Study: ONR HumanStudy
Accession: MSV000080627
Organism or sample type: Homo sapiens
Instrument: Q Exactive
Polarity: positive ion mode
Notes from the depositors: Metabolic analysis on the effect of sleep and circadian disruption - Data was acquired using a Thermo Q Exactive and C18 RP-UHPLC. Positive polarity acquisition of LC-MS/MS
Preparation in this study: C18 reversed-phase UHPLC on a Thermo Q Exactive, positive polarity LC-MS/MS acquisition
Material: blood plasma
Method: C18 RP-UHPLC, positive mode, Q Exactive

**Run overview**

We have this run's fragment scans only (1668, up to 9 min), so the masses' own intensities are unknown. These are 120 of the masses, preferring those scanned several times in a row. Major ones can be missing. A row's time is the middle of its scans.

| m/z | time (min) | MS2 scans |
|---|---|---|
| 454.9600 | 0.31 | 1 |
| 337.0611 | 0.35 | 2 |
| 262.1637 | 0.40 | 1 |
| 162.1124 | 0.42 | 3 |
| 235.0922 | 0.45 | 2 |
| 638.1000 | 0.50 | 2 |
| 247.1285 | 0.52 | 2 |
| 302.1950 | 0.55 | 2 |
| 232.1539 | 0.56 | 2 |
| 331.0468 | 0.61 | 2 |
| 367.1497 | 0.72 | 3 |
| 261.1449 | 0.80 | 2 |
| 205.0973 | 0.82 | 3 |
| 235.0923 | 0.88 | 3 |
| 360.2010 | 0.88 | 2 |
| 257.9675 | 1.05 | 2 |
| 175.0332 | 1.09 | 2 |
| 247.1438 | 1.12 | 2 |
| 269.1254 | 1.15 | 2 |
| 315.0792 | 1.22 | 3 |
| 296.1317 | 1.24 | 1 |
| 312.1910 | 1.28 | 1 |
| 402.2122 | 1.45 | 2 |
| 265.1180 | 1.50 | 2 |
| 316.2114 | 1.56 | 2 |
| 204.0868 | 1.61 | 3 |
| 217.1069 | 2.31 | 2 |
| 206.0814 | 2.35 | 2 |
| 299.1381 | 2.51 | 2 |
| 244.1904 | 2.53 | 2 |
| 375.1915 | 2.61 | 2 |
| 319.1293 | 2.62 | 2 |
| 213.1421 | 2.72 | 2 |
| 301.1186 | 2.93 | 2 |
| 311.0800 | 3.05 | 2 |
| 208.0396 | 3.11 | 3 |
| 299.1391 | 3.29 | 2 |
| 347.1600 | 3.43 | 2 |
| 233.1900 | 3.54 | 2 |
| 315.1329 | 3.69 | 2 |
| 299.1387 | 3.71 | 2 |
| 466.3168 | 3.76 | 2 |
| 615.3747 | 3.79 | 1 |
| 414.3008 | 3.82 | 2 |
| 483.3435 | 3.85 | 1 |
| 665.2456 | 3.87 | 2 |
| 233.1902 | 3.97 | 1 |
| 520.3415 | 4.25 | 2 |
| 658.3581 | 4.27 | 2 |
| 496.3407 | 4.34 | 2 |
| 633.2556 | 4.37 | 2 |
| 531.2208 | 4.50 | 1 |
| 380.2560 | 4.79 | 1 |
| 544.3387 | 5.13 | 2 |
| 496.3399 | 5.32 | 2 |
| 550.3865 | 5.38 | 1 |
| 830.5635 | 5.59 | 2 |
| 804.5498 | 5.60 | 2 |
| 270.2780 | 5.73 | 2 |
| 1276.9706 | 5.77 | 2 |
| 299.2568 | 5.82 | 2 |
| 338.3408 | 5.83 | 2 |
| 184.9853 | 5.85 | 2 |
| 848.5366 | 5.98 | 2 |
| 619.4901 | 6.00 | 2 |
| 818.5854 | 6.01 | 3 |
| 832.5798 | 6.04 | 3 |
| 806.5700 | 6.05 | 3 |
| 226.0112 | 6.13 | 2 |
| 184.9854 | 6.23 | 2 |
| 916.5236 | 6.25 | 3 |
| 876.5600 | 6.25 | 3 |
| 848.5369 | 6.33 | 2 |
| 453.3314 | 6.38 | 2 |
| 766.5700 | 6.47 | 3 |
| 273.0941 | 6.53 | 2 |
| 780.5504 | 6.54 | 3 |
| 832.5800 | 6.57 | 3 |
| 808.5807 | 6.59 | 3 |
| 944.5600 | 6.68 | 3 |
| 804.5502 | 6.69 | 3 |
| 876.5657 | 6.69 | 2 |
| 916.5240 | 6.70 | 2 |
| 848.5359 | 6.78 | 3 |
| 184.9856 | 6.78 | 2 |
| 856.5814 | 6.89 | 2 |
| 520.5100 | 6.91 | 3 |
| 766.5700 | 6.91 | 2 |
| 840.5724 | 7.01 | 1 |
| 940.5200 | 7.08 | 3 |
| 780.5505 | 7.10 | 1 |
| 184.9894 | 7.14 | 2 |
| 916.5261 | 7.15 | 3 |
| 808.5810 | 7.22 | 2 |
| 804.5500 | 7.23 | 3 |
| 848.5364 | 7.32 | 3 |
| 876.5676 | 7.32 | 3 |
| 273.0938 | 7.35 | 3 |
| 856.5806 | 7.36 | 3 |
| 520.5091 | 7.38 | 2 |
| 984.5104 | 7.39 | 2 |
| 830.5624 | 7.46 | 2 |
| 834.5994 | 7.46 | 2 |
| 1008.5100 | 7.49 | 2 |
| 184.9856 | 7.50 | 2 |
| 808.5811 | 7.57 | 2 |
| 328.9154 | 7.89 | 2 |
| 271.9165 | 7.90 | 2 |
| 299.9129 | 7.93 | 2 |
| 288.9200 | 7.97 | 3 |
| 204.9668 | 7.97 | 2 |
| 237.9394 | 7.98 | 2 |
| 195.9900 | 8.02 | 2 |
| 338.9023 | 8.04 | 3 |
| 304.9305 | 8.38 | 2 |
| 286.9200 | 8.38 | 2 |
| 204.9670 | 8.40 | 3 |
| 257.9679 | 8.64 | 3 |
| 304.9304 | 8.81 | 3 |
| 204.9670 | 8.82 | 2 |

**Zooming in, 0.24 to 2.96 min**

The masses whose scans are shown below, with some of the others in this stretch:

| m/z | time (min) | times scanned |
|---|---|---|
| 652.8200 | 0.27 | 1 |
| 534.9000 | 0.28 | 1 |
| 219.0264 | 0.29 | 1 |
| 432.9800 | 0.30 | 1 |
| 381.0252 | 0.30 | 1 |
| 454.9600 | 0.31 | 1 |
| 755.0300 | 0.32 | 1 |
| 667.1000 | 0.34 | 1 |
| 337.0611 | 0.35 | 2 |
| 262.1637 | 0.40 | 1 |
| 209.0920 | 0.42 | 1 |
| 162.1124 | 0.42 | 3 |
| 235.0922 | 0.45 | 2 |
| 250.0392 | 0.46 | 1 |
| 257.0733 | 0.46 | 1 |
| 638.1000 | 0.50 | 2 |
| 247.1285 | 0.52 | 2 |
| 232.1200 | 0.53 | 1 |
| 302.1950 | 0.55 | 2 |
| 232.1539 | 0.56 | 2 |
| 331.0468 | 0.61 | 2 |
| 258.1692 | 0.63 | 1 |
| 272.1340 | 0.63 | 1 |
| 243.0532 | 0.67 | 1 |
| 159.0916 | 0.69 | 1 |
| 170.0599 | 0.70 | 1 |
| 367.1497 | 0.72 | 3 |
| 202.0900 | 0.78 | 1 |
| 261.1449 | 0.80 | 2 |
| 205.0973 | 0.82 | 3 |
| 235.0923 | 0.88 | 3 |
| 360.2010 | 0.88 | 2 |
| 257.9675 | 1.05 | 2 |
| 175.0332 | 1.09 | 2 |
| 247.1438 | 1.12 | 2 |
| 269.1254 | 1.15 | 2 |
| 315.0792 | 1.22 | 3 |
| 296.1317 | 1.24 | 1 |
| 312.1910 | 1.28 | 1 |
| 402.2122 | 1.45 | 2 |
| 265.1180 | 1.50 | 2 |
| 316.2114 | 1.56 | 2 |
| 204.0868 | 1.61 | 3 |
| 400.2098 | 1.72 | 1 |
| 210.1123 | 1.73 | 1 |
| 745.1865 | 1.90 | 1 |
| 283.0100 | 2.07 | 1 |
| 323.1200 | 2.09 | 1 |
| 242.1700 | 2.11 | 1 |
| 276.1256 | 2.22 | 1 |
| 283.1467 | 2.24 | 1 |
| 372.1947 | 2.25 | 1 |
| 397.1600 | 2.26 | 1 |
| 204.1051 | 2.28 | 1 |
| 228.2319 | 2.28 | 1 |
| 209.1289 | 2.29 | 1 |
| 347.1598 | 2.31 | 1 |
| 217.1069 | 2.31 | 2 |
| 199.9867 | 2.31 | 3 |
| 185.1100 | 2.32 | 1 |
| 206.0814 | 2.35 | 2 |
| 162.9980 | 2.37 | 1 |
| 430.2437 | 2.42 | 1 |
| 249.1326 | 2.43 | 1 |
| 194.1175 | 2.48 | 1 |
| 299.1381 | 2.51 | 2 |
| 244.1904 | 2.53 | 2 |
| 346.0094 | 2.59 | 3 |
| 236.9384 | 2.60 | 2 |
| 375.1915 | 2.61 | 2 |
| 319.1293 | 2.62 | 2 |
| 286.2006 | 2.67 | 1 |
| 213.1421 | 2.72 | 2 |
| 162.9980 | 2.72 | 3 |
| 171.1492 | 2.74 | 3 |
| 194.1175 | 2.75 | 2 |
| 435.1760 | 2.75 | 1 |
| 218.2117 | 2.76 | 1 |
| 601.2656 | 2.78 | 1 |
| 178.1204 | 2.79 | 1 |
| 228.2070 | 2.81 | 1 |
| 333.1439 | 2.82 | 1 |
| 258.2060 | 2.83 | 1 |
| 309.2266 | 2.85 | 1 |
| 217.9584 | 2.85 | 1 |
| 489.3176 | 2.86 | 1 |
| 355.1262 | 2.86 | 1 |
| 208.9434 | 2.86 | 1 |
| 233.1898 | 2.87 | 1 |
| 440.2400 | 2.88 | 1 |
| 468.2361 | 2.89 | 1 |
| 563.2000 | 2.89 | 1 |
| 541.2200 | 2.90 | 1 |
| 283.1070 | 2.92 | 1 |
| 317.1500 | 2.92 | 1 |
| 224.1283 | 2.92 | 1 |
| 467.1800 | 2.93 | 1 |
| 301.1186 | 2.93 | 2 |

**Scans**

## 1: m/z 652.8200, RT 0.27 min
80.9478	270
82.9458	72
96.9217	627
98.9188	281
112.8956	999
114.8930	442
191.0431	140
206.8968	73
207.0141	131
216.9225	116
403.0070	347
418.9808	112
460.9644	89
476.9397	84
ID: Likely inorganic or metal-containing ion.

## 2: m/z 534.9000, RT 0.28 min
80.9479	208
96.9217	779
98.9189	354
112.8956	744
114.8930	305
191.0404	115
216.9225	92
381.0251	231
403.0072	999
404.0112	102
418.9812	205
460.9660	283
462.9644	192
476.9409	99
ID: Likely inorganic or metal-containing ion.

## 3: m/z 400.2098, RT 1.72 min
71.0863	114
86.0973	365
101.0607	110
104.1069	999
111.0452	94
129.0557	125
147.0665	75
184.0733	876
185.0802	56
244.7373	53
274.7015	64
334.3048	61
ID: A weak lead: LPC 8:0;O, C16H34NO8P, [M+H]+.
Fragment ions:
  185.0802 = C9H13O4+
  184.0733 = C5H15NO4P+
  129.0557 = C6H9O3+
  111.0452 = C6H7O2+
  104.1069 = C5H14NO+
  101.0607 = C5H9O2+
  86.0973 = C5H12N+
  71.0863 = C5H11+

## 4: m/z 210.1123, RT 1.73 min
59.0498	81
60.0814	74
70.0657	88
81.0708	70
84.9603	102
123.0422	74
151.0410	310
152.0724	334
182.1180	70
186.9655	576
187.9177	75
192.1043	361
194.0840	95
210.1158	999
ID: Mass differences fit CO to 182.1180, C5H7NO3 to 81.0708. Small ions: 81.0708 C6H9+, 70.0657 C4H8N+, 60.0814 C3H10N+, 59.0498 C3H7O+. Often a marker: 70.0657 (proline immonium); isomers are possible. No confident formula. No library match.

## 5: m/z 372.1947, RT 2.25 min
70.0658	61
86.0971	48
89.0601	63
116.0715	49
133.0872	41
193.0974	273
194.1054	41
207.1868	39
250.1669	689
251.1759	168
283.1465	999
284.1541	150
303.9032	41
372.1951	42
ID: Small ions: 89.0601 C4H9O2+, 70.0658 C4H8N+. Formula candidates: C17H30N3O4S+ 0.22. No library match.

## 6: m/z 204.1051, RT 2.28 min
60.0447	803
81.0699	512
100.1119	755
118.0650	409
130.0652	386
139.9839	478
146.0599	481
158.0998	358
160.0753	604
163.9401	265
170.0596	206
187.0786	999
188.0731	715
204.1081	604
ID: Mass differences fit NH3 to 187.0786, CH2O2 to 158.0998. Formula candidates: C9H18NO2S+ 0.89. If right, neutral C9H17NO2S, [M+H]+. If C9H18NO2S+: fragments: 188.0731 C8H14NO2S+, 187.0786 C9H15O2S+, 158.0998 C8H16NS+, 118.0650 C8H8N+, 100.1119 C6H14N+, 81.0699 C6H9+, 60.0447 C2H6NO+. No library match.

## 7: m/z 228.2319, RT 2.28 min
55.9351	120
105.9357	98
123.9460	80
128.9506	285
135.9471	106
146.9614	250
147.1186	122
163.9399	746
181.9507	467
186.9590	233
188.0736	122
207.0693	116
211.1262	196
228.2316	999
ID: Likely inorganic or metal-containing ion.

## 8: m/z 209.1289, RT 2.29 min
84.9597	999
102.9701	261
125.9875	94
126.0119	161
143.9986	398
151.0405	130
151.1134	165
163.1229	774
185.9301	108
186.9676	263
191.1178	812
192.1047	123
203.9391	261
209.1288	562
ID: Ion formula probably C11H17N2O2+. This spectrum alone may not be enough to confirm it. Much of the strong signal is not assigned to this ion.

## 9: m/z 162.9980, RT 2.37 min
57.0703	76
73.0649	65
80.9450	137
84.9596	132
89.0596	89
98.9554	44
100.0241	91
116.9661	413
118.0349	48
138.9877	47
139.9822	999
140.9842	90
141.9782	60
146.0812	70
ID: Likely inorganic or metal-containing ion.

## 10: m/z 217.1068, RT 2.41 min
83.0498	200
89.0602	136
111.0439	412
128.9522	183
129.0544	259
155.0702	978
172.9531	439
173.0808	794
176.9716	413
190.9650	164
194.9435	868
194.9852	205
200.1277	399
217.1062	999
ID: Composition C10H17O5+; not identified further. This scan alone may not settle the call.

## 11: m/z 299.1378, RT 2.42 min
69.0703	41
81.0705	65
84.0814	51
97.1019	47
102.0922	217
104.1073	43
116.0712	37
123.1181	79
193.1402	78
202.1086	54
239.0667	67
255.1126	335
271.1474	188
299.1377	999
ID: Ion formula probably C17H19N2O3+. This scan alone may not settle the call.
Fragment ions:
  299.1377 = C17H19N2O3+ precursor
  255.1126 = C15H15N2O2+ loss of C2H4O
  202.1086 = C12H14N2O+•
  116.0712 = C5H10NO2+
  102.0922 = C5H12NO+
  97.1019 = C7H13+
  84.0814 = C5H10N+
  81.0705 = C6H9+
  69.0703 = C5H9+

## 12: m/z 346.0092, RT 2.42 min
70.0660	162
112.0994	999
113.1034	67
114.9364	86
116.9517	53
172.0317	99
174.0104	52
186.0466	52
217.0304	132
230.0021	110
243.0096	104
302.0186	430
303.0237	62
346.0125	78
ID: Reads as iron adduct ion (FeC10H14N2O8+). This scan alone may not settle the call.

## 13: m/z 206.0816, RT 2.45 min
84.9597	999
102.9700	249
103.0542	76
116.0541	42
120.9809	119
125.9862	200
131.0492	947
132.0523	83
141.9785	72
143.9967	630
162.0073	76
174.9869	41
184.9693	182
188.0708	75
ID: Composition C11H12NO3+; not identified further. Much of the strong signal is not assigned to this ion.

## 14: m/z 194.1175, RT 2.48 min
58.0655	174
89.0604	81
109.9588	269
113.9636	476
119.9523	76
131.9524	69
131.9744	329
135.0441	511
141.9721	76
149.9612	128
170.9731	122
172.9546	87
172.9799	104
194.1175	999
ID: Ion formula probably C11H16NO2+.

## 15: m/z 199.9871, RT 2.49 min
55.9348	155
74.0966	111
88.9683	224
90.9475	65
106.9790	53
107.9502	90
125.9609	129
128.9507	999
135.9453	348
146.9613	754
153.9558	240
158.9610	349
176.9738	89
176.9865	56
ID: Likely inorganic or metal-containing ion.

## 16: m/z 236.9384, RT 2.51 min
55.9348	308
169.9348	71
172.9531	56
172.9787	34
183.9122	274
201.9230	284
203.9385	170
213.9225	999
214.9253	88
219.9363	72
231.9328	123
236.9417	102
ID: Likely inorganic or metal-containing ion.

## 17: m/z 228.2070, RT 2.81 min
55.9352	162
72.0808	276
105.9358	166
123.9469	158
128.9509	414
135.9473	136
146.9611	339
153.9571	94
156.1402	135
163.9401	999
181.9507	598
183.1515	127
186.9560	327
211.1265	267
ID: Ion formula probably C12H26N3O+. This scan alone may not settle the call. Much of the strong signal is not assigned to this ion.

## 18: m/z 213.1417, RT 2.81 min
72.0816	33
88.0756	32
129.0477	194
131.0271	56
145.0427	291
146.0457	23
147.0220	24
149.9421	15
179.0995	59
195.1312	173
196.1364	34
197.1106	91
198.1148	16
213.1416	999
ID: Mass differences fit H2O to 195.1312. Small ions: 72.0816 C4H10N+. No confident formula. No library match.

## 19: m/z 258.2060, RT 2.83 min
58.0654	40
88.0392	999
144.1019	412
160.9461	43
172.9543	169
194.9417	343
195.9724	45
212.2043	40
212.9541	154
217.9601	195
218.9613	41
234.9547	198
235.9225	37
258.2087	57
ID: Ion C14H28NO3+, likely [M+H]+ of C14H27NO3; structure open. This scan alone may not settle the call.
Fragment ions:
  258.2087 = C14H28NO3+ precursor
  144.1019 = C7H14NO2+
  88.0392 = C3H6NO2+
  58.0654 = C3H8N+

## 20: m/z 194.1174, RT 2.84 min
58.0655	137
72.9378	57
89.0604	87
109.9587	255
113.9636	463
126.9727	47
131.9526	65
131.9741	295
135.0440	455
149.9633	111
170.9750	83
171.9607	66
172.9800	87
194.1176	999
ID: Ion formula probably C11H16NO2+.

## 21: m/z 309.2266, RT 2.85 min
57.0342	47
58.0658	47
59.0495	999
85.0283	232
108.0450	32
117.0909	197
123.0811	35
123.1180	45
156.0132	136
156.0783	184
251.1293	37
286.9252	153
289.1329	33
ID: Tentatively PPG (5), CC(O)COC(C)COC(C)COC(C)COC(C)CO (C15H32O6, [M+H]+).
Fragment ions:
  123.1180 = C9H15+
  117.0909 = C6H13O2+
  85.0283 = C4H5O2+
  59.0495 = C3H7O+
  57.0342 = C3H5O+
Candidates for C15H32O6 [M+H]+, with the chance of each:
  PPG (5), CC(O)COC(C)COC(C)COC(C)COC(C)CO, p=0.59
  CC(O)COCC(C)OC(C)COCC(C)OC(C)CO, p=0.03
  other, p=0.38

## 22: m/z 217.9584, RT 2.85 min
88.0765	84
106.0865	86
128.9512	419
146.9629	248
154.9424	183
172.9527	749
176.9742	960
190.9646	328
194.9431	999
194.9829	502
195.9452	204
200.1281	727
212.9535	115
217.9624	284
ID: Likely inorganic or metal-containing ion.

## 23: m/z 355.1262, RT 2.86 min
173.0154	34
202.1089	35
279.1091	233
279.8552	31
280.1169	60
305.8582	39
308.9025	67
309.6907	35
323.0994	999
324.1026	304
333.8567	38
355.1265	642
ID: Ion C17H20N2NaO5+, likely [M+Na]+ of C17H20N2O5; structure open.
Fragment ions:
  355.1265 = C17H20N2NaO5+ precursor
  323.0994 = C16H16N2NaO4+ loss of CH4O
  279.1091 = C15H16N2NaO2+ loss of C2H4O3

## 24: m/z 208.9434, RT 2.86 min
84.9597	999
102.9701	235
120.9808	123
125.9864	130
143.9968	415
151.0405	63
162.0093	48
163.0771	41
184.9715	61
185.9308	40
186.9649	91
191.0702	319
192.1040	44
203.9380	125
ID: Likely inorganic or metal-containing ion.

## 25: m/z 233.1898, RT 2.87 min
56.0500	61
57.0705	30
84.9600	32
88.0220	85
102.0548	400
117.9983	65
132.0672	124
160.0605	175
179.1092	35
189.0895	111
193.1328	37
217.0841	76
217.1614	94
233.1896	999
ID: Small ions: 57.0705 C4H9+. No confident formula. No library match.

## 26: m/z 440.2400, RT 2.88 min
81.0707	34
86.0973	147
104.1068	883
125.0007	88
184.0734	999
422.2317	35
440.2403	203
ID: A weak lead: PC 11:0, C19H38NO8P, [M+H]+.
Fragment ions:
  440.2403 = C19H39NO8P+ precursor
  184.0734 = C5H15NO4P+
  125.0007 = C2H6O4P+
  104.1068 = C5H14NO+
  86.0973 = C5H12N+

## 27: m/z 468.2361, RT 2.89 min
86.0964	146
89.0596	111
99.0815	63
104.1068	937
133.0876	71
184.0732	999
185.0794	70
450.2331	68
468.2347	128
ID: A weak lead: LPC 12:2;O2, C20H38NO9P, [M+H]+.
Fragment ions:
  468.2347 = C20H39NO9P+ precursor
  184.0732 = C5H15NO4P+
  104.1068 = C5H14NO+
  99.0815 = C6H11O+
  89.0596 = C4H9O2+
  86.0964 = C5H12N+

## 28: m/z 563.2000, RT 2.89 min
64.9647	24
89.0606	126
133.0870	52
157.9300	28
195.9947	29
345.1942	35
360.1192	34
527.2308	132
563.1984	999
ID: Mass differences fit C8H13NO5 to 360.1192. Small ions: 89.0606 C4H9O2+. Often a marker: 89.0606 (polyethylene glycol unit); isomers are possible. No confident formula. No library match.

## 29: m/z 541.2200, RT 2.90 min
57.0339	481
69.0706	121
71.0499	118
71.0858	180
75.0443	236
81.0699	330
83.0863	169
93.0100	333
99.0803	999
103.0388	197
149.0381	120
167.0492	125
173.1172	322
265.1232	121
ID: Small ions: 103.0388 C4H7O3+, 83.0863 C6H11+, 81.0699 C6H9+, 75.0443 C3H7O2+, 71.0858 C5H11+, 71.0499 C4H7O+, 69.0706 C5H9+, 57.0339 C3H5O+. Formula candidates: C26H38O10P+ 0.10. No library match.

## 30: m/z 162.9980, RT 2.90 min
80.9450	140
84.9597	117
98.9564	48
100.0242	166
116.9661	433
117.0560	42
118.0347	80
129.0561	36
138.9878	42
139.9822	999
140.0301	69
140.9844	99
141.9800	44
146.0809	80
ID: Likely inorganic or metal-containing ion.

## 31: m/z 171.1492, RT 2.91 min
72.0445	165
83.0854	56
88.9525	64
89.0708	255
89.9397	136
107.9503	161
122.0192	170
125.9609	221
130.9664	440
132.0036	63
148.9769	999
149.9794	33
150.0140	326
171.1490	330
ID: Ion formula probably C9H19N2O+. Much of the strong signal is not assigned to this ion.

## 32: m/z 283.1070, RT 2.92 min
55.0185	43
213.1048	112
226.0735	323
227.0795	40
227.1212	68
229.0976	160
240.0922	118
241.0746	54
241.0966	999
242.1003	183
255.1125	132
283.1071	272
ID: Ion formula probably C16H15N2O3+. Another ion of the same compound would help confirm this.
Fragment ions:
  283.1071 = C16H15N2O3+ precursor
  255.1125 = C15H15N2O2+ loss of CO
  241.0966 = C14H13N2O2+ loss of C2H2O
  229.0976 = C13H13N2O2+ loss of C3H2O
  226.0735 = C13H10N2O2+•
  55.0185 = C3H3O+

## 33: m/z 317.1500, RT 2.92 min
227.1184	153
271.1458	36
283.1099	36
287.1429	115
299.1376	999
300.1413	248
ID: Ion formula probably C17H21N2O4+.
Fragment ions:
  299.1376 = C17H19N2O3+ loss of H2O
  227.1184 = C14H15N2O+ loss of C3H6O3

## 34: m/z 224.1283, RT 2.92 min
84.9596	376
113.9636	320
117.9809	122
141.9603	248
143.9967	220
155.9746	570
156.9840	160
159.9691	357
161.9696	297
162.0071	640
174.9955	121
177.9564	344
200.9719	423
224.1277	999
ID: Ion formula probably C12H18NO3+. This spectrum alone may not be enough to confirm it. Much of the strong signal is not assigned to this ion.

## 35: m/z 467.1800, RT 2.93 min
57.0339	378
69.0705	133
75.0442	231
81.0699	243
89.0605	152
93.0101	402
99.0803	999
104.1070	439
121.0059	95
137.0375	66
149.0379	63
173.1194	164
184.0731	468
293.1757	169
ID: Small ions: 104.1070 C5H14NO+, 89.0605 C4H9O2+, 81.0699 C6H9+, 75.0442 C3H7O2+, 69.0705 C5H9+, 57.0339 C3H5O+. Often a marker: 104.1070 (choline), 89.0605 (polyethylene glycol unit); isomers are possible. No confident formula. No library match.

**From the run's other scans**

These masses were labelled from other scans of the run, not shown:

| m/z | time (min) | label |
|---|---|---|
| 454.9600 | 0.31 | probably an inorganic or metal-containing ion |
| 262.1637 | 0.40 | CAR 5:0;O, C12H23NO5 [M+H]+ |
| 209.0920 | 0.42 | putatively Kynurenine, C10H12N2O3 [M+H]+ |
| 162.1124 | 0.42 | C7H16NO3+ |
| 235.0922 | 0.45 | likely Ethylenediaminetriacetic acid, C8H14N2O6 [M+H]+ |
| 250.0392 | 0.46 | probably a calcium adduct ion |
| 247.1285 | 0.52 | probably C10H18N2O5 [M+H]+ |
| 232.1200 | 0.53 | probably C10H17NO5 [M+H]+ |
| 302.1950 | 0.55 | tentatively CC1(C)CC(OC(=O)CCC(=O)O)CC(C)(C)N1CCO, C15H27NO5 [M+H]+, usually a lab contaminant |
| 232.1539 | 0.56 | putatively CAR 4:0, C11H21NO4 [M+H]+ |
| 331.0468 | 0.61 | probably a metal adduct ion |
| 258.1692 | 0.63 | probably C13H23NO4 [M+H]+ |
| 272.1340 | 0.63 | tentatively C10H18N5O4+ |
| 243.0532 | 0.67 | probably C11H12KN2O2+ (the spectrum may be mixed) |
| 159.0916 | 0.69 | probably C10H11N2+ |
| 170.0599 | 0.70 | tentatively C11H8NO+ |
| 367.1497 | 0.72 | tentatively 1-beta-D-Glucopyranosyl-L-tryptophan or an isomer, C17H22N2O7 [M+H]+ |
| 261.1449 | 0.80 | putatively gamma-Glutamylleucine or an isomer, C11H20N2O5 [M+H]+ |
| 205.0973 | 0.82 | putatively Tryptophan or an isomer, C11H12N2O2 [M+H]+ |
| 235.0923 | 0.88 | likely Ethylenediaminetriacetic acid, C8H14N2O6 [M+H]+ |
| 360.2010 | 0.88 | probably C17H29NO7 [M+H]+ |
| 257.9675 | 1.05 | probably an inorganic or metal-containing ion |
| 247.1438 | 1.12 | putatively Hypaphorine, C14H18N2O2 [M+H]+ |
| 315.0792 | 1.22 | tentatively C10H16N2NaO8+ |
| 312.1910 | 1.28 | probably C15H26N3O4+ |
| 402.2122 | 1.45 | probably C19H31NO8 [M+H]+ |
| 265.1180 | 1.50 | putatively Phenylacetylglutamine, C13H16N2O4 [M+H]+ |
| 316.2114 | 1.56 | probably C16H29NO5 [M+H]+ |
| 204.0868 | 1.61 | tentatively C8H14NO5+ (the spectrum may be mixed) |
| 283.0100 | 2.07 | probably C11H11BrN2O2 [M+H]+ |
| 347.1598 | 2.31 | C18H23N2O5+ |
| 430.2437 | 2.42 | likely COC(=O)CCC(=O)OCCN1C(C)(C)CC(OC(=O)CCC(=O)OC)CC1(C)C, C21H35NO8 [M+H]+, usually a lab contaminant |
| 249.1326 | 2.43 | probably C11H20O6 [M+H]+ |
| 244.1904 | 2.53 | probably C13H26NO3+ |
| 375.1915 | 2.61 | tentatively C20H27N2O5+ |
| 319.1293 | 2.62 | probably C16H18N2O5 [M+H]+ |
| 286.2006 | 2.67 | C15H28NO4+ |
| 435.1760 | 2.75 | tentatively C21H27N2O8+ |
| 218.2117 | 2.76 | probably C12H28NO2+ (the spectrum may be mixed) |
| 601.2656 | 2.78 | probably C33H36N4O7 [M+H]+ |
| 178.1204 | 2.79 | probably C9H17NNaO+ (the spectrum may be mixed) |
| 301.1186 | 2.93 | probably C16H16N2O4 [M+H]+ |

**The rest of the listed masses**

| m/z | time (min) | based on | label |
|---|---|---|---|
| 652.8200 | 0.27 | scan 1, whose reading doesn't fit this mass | unknown |
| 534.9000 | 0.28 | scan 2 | probably an inorganic or metal-containing ion |
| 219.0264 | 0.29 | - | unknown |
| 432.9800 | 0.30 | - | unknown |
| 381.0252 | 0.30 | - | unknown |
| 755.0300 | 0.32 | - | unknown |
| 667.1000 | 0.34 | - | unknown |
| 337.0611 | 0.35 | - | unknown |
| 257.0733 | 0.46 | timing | probably [M+Na]+ of the molecule that gives 235.0922 (likely Ethylenediaminetriacetic acid) |
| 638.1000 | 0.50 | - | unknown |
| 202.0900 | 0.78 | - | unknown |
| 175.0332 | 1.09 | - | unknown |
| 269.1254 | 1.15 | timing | probably [M+Na]+ of the molecule that gives 247.1438 (putatively Hypaphorine) |
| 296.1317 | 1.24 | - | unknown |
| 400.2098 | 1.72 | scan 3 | tentatively LPC 8:0;O, C16H34NO8P [M+H]+ |
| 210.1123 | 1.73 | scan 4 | unknown |
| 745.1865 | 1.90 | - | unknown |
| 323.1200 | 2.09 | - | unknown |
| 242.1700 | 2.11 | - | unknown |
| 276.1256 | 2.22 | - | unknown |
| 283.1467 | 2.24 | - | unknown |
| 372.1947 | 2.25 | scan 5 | unknown |
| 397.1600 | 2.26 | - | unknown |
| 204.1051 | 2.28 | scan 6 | unknown |
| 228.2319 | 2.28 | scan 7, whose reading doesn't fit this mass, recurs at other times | unknown (perhaps background, or a peak's tail) |
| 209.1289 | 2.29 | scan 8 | tentatively C11H17N2O2+ (the spectrum may be mixed) |
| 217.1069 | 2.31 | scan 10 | probably C10H17O5+ |
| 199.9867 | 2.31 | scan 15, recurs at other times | probably an inorganic or metal-containing ion (perhaps background, or a peak's tail) |
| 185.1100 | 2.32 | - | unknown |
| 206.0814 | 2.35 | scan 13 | probably C11H12NO3+ (the spectrum may be mixed) |
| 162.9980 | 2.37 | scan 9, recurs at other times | probably an inorganic or metal-containing ion (perhaps background, or a peak's tail) |
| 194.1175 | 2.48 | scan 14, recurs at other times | tentatively C11H16NO2+ (perhaps background, or a peak's tail) |
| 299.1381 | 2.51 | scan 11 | tentatively C17H19N2O3+ |
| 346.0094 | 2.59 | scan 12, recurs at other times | probably an iron adduct ion (perhaps background, or a peak's tail) |
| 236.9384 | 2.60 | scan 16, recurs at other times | probably an inorganic or metal-containing ion (perhaps background, or a peak's tail) |
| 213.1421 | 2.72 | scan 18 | unknown |
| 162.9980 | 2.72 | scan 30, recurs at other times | probably an inorganic or metal-containing ion (perhaps background, or a peak's tail) |
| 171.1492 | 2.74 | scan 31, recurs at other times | tentatively C9H19N2O+ (the spectrum may be mixed) (perhaps background, or a peak's tail) |
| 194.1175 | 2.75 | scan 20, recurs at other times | tentatively C11H16NO2+ (perhaps background, or a peak's tail) |
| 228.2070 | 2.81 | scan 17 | tentatively C12H26N3O+ (the spectrum may be mixed) |
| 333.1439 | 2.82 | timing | probably [M+H]+ of the molecule that gives 355.1262 (C17H20N2O5) |
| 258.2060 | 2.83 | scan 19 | probably C14H27NO3 [M+H]+ |
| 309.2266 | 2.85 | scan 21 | tentatively PPG (5), C15H32O6 [M+H]+, usually a lab contaminant |
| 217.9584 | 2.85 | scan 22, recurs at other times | probably an inorganic or metal-containing ion (perhaps background, or a peak's tail) |
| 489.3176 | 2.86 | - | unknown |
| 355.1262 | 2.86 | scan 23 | probably C17H20N2O5 [M+Na]+ |
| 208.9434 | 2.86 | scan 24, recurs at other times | probably an inorganic or metal-containing ion (perhaps background, or a peak's tail) |
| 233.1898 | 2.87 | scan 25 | unknown |
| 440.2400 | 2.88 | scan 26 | tentatively PC 11:0, C19H38NO8P [M+H]+ |
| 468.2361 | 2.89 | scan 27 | tentatively LPC 12:2;O2, C20H38NO9P [M+H]+ |
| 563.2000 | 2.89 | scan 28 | unknown |
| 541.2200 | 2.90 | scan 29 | unknown |
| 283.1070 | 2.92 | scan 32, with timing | probably [M+H-H2O]+ of the molecule that gives 301.1186 (C16H16N2O4) |
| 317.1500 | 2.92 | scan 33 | tentatively C17H21N2O4+ |
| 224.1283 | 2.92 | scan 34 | tentatively C12H18NO3+ (the spectrum may be mixed) |
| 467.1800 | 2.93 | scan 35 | unknown |

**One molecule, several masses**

- At 0.45 min, 2 masses probably come from one molecule, likely Ethylenediaminetriacetic acid (C8H14N2O6): 235.0922 [M+H]+ and 257.0733 [M+Na]+.
- At 1.12 min, 2 masses probably come from one molecule, putatively Hypaphorine (C14H18N2O2): 247.1438 [M+H]+ and 269.1254 [M+Na]+.
- At 2.86 min, 2 masses probably come from one molecule, C17H20N2O5: 355.1262 [M+Na]+ and 333.1439 [M+H]+.
- At 2.93 min, 2 masses probably come from one molecule, C16H16N2O4: 301.1186 [M+H]+ and 283.1070 [M+H-H2O]+.